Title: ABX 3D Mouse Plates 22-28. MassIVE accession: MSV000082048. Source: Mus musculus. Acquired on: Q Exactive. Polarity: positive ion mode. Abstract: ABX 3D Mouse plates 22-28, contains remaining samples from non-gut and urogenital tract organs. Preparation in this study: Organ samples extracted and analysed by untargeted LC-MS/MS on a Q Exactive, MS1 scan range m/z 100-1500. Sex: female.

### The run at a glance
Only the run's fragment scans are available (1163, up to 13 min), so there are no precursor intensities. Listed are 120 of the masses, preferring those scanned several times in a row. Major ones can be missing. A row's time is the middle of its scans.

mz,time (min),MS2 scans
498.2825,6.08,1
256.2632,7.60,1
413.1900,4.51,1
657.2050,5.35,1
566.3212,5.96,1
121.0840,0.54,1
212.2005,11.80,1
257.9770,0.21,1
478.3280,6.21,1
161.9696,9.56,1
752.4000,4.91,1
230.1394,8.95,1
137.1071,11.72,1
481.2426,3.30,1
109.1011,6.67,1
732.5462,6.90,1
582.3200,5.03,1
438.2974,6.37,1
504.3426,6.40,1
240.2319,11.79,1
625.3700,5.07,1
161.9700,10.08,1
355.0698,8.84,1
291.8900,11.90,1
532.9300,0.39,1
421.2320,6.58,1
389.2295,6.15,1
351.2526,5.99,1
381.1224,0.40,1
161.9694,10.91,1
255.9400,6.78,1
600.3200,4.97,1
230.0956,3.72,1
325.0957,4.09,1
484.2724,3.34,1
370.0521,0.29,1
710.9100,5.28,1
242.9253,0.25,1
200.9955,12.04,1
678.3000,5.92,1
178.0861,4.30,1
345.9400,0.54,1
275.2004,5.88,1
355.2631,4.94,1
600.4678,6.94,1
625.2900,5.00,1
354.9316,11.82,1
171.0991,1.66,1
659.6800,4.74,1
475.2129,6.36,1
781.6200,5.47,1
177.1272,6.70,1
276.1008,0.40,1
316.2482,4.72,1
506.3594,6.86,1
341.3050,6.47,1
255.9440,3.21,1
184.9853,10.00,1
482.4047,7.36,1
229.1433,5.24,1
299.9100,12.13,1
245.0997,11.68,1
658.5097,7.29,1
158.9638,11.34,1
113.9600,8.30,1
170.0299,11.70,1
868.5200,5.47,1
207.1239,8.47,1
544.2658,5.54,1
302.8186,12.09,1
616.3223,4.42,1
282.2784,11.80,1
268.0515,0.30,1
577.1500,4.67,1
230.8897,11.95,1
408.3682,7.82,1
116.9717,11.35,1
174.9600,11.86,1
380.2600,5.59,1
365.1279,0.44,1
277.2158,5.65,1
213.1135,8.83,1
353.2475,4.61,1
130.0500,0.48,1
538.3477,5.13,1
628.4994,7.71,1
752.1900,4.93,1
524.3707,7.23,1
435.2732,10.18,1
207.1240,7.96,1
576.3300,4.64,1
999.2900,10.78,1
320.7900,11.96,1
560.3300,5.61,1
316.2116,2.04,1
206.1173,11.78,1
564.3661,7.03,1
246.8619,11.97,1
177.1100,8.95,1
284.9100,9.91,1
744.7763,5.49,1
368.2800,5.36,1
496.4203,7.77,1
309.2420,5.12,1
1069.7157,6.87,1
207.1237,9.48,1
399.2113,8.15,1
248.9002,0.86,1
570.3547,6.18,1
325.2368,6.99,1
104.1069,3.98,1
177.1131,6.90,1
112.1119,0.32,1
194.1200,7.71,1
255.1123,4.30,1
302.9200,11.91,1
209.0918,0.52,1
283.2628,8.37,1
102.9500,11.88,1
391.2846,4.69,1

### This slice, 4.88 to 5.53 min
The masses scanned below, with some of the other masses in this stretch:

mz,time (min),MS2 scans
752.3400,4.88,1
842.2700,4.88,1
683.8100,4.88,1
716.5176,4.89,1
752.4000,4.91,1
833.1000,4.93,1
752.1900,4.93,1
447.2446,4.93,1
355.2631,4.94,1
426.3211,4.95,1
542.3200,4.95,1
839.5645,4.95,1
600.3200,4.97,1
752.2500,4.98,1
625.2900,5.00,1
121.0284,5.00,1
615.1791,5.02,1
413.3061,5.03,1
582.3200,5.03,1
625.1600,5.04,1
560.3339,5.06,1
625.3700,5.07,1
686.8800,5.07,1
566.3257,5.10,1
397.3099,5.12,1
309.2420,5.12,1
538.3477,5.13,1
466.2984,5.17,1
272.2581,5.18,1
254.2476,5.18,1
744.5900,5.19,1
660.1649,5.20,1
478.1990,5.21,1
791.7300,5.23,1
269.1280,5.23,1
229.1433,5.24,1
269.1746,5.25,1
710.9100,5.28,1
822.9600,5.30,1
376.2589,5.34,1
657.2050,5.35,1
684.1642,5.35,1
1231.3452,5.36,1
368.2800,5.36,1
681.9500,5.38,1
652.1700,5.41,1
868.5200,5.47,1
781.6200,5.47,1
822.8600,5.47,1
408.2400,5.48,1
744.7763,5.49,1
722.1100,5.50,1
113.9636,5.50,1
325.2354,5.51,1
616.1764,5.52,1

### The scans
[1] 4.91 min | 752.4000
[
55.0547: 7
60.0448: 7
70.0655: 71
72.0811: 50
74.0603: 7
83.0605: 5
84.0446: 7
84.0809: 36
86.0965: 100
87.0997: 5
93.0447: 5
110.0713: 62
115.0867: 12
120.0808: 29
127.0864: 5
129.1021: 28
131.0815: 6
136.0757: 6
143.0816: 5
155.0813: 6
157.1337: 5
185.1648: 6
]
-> Small ions: 157.1337 C8H17N2O+, 155.0813 C7H11N2O2+, 136.0757 C8H10NO+, 131.0815 C5H11N2O2+, 129.1021 C6H13N2O+, 120.0808 C8H10N+, 115.0867 C5H11N2O+, 110.0713 C5H8N3+, 86.0965 C5H12N+, 84.0809 C5H10N+, 84.0446 C4H6NO+, 83.0605 C4H7N2+, 74.0603 C3H8NO+, 72.0811 C4H10N+, 70.0655 C4H8N+, 60.0448 C2H6NO+, 55.0547 C4H7+. No formula scored well. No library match.

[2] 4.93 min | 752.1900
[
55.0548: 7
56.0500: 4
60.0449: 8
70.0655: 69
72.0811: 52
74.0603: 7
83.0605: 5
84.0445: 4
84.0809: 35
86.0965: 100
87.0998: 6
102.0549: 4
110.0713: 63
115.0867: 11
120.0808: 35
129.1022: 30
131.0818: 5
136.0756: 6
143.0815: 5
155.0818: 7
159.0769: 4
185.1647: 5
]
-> Small ions: 155.0818 C7H11N2O2+, 143.0815 C6H11N2O2+, 136.0756 C8H10NO+, 131.0818 C5H11N2O2+, 129.1022 C6H13N2O+, 120.0808 C8H10N+, 115.0867 C5H11N2O+, 110.0713 C5H8N3+, 86.0965 C5H12N+, 84.0809 C5H10N+, 74.0603 C3H8NO+, 72.0811 C4H10N+, 70.0655 C4H8N+, 60.0449 C2H6NO+. No formula scored well. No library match.

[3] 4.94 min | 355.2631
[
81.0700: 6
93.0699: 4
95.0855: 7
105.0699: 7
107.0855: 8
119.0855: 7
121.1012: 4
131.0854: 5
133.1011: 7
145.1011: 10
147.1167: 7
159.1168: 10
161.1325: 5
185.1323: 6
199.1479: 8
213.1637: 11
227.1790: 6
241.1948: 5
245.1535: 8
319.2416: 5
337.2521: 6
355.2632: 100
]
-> Ion formula C24H35O2+; adduct and structure open. Likely class: Steroids and steroid derivatives.
Peak assignments:
  355.2632 = precursor
  337.2521 = C24H33O+ loss of H2O
  319.2416 = C24H31+ loss of 2 H2O
  245.1535 = C16H21O2+
  241.1948 = C18H25+
  227.1790 = C17H23+
  213.1637 = C16H21+
  199.1479 = C15H19+
  185.1323 = C14H17+
  161.1325 = C12H17+
  159.1168 = C12H15+
  147.1167 = C11H15+
  145.1011 = C11H13+
  133.1011 = C10H13+
  131.0854 = C10H11+
  121.1012 = C9H13+
  119.0855 = C9H11+
  107.0855 = C8H11+
  105.0699 = C8H9+
  95.0855 = C7H11+
  93.0699 = C7H9+
  81.0700 = C6H9+

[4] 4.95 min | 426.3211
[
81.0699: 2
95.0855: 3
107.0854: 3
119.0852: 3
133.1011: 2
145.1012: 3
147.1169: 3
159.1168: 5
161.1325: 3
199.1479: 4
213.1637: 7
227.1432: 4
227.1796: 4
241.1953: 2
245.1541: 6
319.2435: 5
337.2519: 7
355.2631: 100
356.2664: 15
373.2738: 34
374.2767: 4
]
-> [M+NH4]+, C24H40O5, CC(CCC(=O)O)C1CCC2C3C(O)CC4CC(O)CCC4(C)C3CC(O)C12C, cholic acid [level 2]. Belongs to Steroids and steroid derivatives.
Peak assignments:
  373.2738 = C24H37O3+ loss of 2 H2O + NH3
  355.2631 = C24H35O2+
  337.2519 = C24H33O+
  227.1796 = C17H23+
  227.1432 = C16H19O+
  213.1637 = C16H21+
  199.1479 = C15H19+
  161.1325 = C12H17+
  159.1168 = C12H15+
  147.1169 = C11H15+
  145.1012 = C11H13+
  133.1011 = C10H13+
  119.0852 = C9H11+
  107.0854 = C8H11+
  95.0855 = C7H11+
  81.0699 = C6H9+

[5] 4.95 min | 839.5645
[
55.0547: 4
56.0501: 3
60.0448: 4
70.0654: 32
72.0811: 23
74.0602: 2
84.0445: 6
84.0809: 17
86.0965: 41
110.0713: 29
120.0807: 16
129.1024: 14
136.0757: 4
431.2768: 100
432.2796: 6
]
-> Appears at about the same time as scan 4, and together they fit one molecule, C24H40O5, as [M+NH4]+ there and [2M+Na]+ here. From this scan alone: Small ions: 129.1024 C6H13N2O+, 120.0807 C8H10N+, 110.0713 C5H8N3+, 86.0965 C5H12N+, 84.0809 C5H10N+, 84.0445 C4H6NO+, 72.0811 C4H10N+, 70.0654 C4H8N+. No formula scored well. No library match.

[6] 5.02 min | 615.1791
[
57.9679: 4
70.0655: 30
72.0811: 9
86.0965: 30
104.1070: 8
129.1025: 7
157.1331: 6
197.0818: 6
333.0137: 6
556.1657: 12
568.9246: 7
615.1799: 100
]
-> Small ions: 157.1331 C8H17N2O+, 129.1025 C6H13N2O+, 104.1070 C5H14NO+, 86.0965 C5H12N+, 72.0811 C4H10N+, 70.0655 C4H8N+. No formula scored well. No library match.

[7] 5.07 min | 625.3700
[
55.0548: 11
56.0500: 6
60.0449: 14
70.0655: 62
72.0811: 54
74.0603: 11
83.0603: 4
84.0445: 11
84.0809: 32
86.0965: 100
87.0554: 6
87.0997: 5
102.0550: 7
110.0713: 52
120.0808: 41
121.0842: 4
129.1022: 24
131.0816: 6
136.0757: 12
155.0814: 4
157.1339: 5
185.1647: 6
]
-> Small ions: 136.0757 C8H10NO+, 131.0816 C5H11N2O2+, 129.1022 C6H13N2O+, 120.0808 C8H10N+, 110.0713 C5H8N3+, 102.0550 C4H8NO2+, 87.0554 C3H7N2O+, 86.0965 C5H12N+, 84.0809 C5H10N+, 84.0445 C4H6NO+, 74.0603 C3H8NO+, 72.0811 C4H10N+, 70.0655 C4H8N+, 60.0449 C2H6NO+, 56.0500 C3H6N+. No formula scored well. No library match.

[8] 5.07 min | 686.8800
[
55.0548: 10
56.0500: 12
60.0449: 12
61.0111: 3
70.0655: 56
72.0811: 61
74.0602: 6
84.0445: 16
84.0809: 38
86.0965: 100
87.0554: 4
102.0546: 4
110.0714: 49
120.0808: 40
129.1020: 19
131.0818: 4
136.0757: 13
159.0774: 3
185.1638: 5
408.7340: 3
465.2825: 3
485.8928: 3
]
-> Small ions: 136.0757 C8H10NO+, 129.1020 C6H13N2O+, 120.0808 C8H10N+, 110.0714 C5H8N3+, 86.0965 C5H12N+, 84.0809 C5H10N+, 84.0445 C4H6NO+, 74.0602 C3H8NO+, 72.0811 C4H10N+, 70.0655 C4H8N+, 60.0449 C2H6NO+, 56.0500 C3H6N+. No formula scored well. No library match.

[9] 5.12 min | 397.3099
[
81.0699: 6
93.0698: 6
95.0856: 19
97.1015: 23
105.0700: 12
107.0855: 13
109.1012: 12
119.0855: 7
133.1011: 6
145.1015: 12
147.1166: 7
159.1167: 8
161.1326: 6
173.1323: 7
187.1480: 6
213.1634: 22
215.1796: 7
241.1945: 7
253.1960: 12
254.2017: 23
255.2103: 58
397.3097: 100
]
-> Ion formula C27H41O2+; adduct and structure open. Likely class: Steroids and steroid derivatives.
Peak assignments:
  397.3097 = precursor
  255.2103 = C19H27+
  253.1960 = C19H25+
  241.1945 = C18H25+
  215.1796 = C16H23+
  213.1634 = C16H21+
  187.1480 = C14H19+
  173.1323 = C13H17+
  161.1326 = C12H17+
  159.1167 = C12H15+
  147.1166 = C11H15+
  145.1015 = C11H13+
  133.1011 = C10H13+
  119.0855 = C9H11+
  109.1012 = C8H13+
  107.0855 = C8H11+
  105.0700 = C8H9+
  97.1015 = C7H13+
  95.0856 = C7H11+
  93.0698 = C7H9+
  81.0699 = C6H9+

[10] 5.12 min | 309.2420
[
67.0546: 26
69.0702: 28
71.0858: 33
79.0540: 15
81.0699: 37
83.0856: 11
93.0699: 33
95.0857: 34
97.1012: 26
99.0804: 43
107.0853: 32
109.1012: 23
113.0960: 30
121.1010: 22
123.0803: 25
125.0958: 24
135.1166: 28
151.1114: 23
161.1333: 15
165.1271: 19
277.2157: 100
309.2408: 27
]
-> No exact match. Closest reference: FA 18:3;O ([M+H]+ 295.2268), shifted by +14.0157 (+CH2). Likely C19H32O3, observed as [M+H]+. Reads as one more CH2 (methylated form or homolog). The scaffold is a hypothesis.
Peak assignments:
  309.2408 = precursor
  277.2157 = C18H29O2+ loss of CH4O
  165.1271 = C11H17O+
  161.1333 = C12H17+
  151.1114 = C10H15O+
  135.1166 = C10H15+
  125.0958 = C8H13O+
  123.0803 = C8H11O+
  121.1010 = C9H13+
  113.0960 = C7H13O+
  109.1012 = C8H13+
  107.0853 = C8H11+
  99.0804 = C6H11O+
  97.1012 = C7H13+
  95.0857 = C7H11+
  93.0699 = C7H9+
  83.0856 = C6H11+
  81.0699 = C6H9+
  79.0540 = C6H7+
  71.0858 = C5H11+
  69.0702 = C5H9+
  67.0546 = C5H7+

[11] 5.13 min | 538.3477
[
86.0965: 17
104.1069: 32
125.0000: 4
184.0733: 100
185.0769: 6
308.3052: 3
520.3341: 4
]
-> [M+H]+ of LPC 18:1;O, C26H52NO8P.
Peak assignments:
  184.0733 = C5H15NO4P+
  125.0000 = C2H6O4P+
  104.1069 = C5H14NO+
  86.0965 = C5H12N+

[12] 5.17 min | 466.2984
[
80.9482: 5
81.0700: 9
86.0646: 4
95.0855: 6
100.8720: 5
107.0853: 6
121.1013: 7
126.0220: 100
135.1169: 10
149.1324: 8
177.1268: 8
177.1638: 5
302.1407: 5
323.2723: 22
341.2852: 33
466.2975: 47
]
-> [M+H-H2O]+ of C26H45NO5S: Taurolithocholic acid, CC(CCC(=O)NCCS(=O)(=O)O)C1CCC2C3CCC4CC(O)CCC4(C)C3CCC12C, or an isomer much like it. Likely class: Steroids and steroid derivatives.
Peak assignments:
  466.2975 = precursor
  323.2723 = C24H35+
  177.1638 = C13H21+
  177.1268 = C12H17O+
  149.1324 = C11H17+
  135.1169 = C10H15+
  126.0220 = C2H8NO3S+
  121.1013 = C9H13+
  107.0853 = C8H11+
  95.0855 = C7H11+
  81.0700 = C6H9+
Chance of each structure for C26H45NO5S [M+H-H2O]+:
  Taurolithocholic acid, CC(CCC(=O)NCCS(=O)(=O)O)C1CCC2C3CCC4CC(O)CCC4(C)C3CCC12C (0.48)
  CC(CCC(=O)NCCS(=O)(=O)O)C1CCC2C3CCC4CC(O)CCC4(C)C3CC(C)C12 (0.03)
  other (0.49)

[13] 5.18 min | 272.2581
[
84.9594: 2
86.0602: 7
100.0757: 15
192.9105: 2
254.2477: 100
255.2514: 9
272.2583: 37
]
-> C16H34NO2+; most likely C16H33NO2 as [M+H]+. No structure assigned.
Peak assignments:
  272.2583 = precursor
  254.2477 = C16H32NO+ loss of H2O
  100.0757 = C5H10NO+
  86.0602 = C4H8NO+
Chance of each structure for C16H33NO2 [M+H]+:
  CCCCCCCCCCCCN1CCOC(O)C1 (in silico) (0.11)
  other (0.89)

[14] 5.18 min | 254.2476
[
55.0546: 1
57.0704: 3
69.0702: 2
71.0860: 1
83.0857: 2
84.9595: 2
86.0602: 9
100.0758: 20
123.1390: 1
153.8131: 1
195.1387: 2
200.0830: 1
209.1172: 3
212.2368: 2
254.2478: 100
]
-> Appears at about the same time as scan 13, and together they fit one molecule, C16H33NO2, as [M+H]+ there and [M+H-H2O]+ here. So this ion is probably C16H32NO+.
Peak assignments:
  254.2478 = precursor
  212.2368 = C14H30N+ loss of C2H2O
  100.0758 = C5H10NO+
  86.0602 = C4H8NO+
  83.0857 = C6H11+
  71.0860 = C5H11+
  69.0702 = C5H9+
  57.0704 = C4H9+
  55.0546 = C4H7+

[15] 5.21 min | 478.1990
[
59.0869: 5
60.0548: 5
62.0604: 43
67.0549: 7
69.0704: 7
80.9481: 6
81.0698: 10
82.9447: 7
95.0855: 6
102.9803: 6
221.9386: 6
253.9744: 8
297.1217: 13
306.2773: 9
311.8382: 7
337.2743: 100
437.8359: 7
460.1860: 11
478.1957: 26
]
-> Small ions: 95.0855 C7H11+, 81.0698 C6H9+, 69.0704 C5H9+, 62.0604 C2H8NO+. No formula scored well. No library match.

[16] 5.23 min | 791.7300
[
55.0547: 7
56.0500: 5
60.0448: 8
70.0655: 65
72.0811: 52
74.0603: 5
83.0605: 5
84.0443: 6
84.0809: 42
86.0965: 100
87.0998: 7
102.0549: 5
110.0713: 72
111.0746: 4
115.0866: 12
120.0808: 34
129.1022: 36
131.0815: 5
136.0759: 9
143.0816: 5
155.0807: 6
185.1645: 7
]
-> Small ions: 143.0816 C6H11N2O2+, 136.0759 C8H10NO+, 129.1022 C6H13N2O+, 120.0808 C8H10N+, 115.0866 C5H11N2O+, 110.0713 C5H8N3+, 86.0965 C5H12N+, 84.0809 C5H10N+, 84.0443 C4H6NO+, 74.0603 C3H8NO+, 72.0811 C4H10N+, 70.0655 C4H8N+, 60.0448 C2H6NO+, 55.0547 C4H7+. No formula scored well. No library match.

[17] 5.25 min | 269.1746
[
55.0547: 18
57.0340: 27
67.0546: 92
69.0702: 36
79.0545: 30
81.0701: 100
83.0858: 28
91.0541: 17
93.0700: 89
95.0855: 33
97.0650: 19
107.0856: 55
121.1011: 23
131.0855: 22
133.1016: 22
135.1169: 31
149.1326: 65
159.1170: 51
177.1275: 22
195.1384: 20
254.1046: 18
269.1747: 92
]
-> Ion formula C15H25O4+; adduct and structure open.
Peak assignments:
  269.1747 = precursor
  195.1384 = C12H19O2+ loss of C3H6O2
  177.1275 = C12H17O+ loss of C3H8O3
  159.1170 = C12H15+
  149.1326 = C11H17+
  135.1169 = C10H15+
  133.1016 = C10H13+
  131.0855 = C10H11+
  121.1011 = C9H13+
  107.0856 = C8H11+
  97.0650 = C6H9O+
  95.0855 = C7H11+
  93.0700 = C7H9+
  91.0541 = C7H7+
  83.0858 = C6H11+
  81.0701 = C6H9+
  79.0545 = C6H7+
  69.0702 = C5H9+
  67.0546 = C5H7+
  57.0340 = C3H5O+
  55.0547 = C4H7+

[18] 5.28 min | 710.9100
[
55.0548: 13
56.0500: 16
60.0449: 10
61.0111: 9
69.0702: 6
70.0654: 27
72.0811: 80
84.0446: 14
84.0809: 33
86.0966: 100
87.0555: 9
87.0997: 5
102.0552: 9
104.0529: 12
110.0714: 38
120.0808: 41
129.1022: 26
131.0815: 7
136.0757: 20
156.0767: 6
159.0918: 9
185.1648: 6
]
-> Small ions: 159.0918 C10H11N2+, 156.0767 C6H10N3O2+, 136.0757 C8H10NO+, 131.0815 C5H11N2O2+, 129.1022 C6H13N2O+, 120.0808 C8H10N+, 110.0714 C5H8N3+, 102.0552 C4H8NO2+, 87.0555 C3H7N2O+, 86.0966 C5H12N+, 84.0809 C5H10N+, 84.0446 C4H6NO+, 72.0811 C4H10N+, 70.0654 C4H8N+, 69.0702 C5H9+, 60.0449 C2H6NO+, 56.0500 C3H6N+. No formula scored well. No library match.

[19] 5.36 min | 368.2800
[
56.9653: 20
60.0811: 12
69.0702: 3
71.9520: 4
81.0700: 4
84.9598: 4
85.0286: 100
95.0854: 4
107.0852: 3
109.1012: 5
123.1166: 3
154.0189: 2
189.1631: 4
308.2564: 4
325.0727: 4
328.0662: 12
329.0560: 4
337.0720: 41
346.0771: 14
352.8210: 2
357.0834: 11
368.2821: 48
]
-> Ion formula C21H38NO4+; adduct and structure open. Likely class: Fatty Acyls.
Peak assignments:
  368.2821 = precursor
  109.1012 = C8H13+
  95.0854 = C7H11+
  85.0286 = C4H5O2+
  60.0811 = C3H10N+

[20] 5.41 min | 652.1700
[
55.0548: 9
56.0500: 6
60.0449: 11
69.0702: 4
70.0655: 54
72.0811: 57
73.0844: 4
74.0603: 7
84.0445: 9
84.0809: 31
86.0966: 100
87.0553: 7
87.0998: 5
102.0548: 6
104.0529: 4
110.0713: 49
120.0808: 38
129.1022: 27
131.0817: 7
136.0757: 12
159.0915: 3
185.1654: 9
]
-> Small ions: 136.0757 C8H10NO+, 131.0817 C5H11N2O2+, 129.1022 C6H13N2O+, 120.0808 C8H10N+, 110.0713 C5H8N3+, 102.0548 C4H8NO2+, 87.0553 C3H7N2O+, 86.0966 C5H12N+, 84.0809 C5H10N+, 84.0445 C4H6NO+, 74.0603 C3H8NO+, 72.0811 C4H10N+, 70.0655 C4H8N+, 60.0449 C2H6NO+, 56.0500 C3H6N+. No formula scored well. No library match.

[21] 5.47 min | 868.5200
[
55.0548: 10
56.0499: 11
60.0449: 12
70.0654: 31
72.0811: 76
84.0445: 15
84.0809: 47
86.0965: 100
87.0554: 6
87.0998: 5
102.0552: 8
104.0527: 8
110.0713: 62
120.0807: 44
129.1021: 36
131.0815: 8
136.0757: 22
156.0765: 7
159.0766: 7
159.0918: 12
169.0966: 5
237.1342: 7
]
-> Small ions: 159.0918 C10H11N2+, 159.0766 C6H11N2O3+, 156.0765 C6H10N3O2+, 136.0757 C8H10NO+, 131.0815 C5H11N2O2+, 129.1021 C6H13N2O+, 120.0807 C8H10N+, 110.0713 C5H8N3+, 102.0552 C4H8NO2+, 87.0554 C3H7N2O+, 86.0965 C5H12N+, 84.0809 C5H10N+, 84.0445 C4H6NO+, 72.0811 C4H10N+, 70.0654 C4H8N+, 60.0449 C2H6NO+, 56.0499 C3H6N+. No formula scored well. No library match.

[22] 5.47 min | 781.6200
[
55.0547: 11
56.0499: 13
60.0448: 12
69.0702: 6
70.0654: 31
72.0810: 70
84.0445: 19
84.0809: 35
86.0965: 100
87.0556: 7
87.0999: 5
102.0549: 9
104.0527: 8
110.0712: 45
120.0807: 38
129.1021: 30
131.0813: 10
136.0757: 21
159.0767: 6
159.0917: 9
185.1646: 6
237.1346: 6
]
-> Small ions: 159.0917 C10H11N2+, 159.0767 C6H11N2O3+, 136.0757 C8H10NO+, 131.0813 C5H11N2O2+, 129.1021 C6H13N2O+, 120.0807 C8H10N+, 110.0712 C5H8N3+, 102.0549 C4H8NO2+, 87.0556 C3H7N2O+, 86.0965 C5H12N+, 84.0809 C5H10N+, 84.0445 C4H6NO+, 72.0810 C4H10N+, 70.0654 C4H8N+, 69.0702 C5H9+, 60.0448 C2H6NO+, 56.0499 C3H6N+, 55.0547 C4H7+. No formula scored well. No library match.

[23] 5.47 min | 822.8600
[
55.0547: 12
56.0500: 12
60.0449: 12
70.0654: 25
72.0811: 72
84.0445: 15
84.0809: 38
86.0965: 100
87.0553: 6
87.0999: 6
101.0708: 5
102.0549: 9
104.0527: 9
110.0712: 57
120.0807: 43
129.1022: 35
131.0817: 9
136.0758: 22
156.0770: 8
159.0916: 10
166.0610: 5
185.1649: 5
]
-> Small ions: 159.0916 C10H11N2+, 156.0770 C6H10N3O2+, 136.0758 C8H10NO+, 131.0817 C5H11N2O2+, 129.1022 C6H13N2O+, 120.0807 C8H10N+, 110.0712 C5H8N3+, 102.0549 C4H8NO2+, 101.0708 C4H9N2O+, 87.0553 C3H7N2O+, 86.0965 C5H12N+, 84.0809 C5H10N+, 84.0445 C4H6NO+, 72.0811 C4H10N+, 70.0654 C4H8N+, 60.0449 C2H6NO+, 55.0547 C4H7+. No formula scored well. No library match.

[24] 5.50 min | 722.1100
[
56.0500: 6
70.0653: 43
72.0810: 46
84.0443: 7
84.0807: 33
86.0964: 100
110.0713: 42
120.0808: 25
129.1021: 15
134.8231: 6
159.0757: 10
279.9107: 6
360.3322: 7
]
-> Small ions: 129.1021 C6H13N2O+, 120.0808 C8H10N+, 110.0713 C5H8N3+, 86.0964 C5H12N+, 84.0807 C5H10N+, 84.0443 C4H6NO+, 72.0810 C4H10N+, 70.0653 C4H8N+, 56.0500 C3H6N+. No formula scored well. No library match.

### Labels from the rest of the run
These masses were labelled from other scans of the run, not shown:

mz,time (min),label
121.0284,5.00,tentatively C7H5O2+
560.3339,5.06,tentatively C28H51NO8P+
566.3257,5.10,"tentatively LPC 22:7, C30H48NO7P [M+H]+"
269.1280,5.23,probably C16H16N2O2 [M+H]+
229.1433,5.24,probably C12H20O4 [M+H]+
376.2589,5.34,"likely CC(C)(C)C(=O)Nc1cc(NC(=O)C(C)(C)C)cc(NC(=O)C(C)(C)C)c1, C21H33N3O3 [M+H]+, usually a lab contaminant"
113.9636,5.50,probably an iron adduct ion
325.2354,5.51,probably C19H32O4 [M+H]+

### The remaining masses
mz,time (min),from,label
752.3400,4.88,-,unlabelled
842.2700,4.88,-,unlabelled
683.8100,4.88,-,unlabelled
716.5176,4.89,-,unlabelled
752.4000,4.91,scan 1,unlabelled
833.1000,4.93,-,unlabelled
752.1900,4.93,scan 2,unlabelled
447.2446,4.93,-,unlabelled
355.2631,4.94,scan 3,C24H35O2+
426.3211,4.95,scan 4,"putatively cholic acid, C24H40O5 [M+NH4]+"
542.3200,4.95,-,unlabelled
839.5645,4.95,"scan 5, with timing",probably [2M+Na]+ of the molecule that gives 426.3211 (putatively cholic acid)
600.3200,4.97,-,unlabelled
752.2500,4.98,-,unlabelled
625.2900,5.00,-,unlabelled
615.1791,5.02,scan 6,unlabelled
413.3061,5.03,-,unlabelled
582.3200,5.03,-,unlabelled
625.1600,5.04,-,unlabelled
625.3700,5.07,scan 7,unlabelled
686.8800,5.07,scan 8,unlabelled
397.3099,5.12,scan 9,C27H41O2+
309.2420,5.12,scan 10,probably C19H32O3 [M+H]+
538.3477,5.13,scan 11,"LPC 18:1;O, C26H52NO8P [M+H]+"
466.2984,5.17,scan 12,"Taurolithocholic acid or an isomer, C26H45NO5S [M+H-H2O]+"
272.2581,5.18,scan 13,probably C16H33NO2 [M+H]+
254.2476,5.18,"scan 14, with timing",probably [M+H-H2O]+ of the molecule that gives 272.2581 (C16H33NO2)
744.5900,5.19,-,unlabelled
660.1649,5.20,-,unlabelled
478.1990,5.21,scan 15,unlabelled
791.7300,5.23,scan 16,unlabelled
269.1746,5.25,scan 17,C15H25O4+
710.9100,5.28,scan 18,unlabelled
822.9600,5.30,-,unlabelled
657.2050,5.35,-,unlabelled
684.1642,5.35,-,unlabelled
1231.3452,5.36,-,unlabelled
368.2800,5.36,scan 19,C21H38NO4+
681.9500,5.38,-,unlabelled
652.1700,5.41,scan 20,unlabelled
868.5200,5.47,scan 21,unlabelled
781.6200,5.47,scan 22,unlabelled
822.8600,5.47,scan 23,unlabelled
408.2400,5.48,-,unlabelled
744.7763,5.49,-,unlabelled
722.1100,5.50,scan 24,unlabelled
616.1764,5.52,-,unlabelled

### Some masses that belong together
- At 4.95 min, 2 masses probably come from one molecule, putatively cholic acid (C24H40O5): 426.3211 [M+NH4]+ and 839.5645 [2M+Na]+.
- At 5.18 min, 2 masses probably come from one molecule, C16H33NO2: 272.2581 [M+H]+ and 254.2476 [M+H-H2O]+.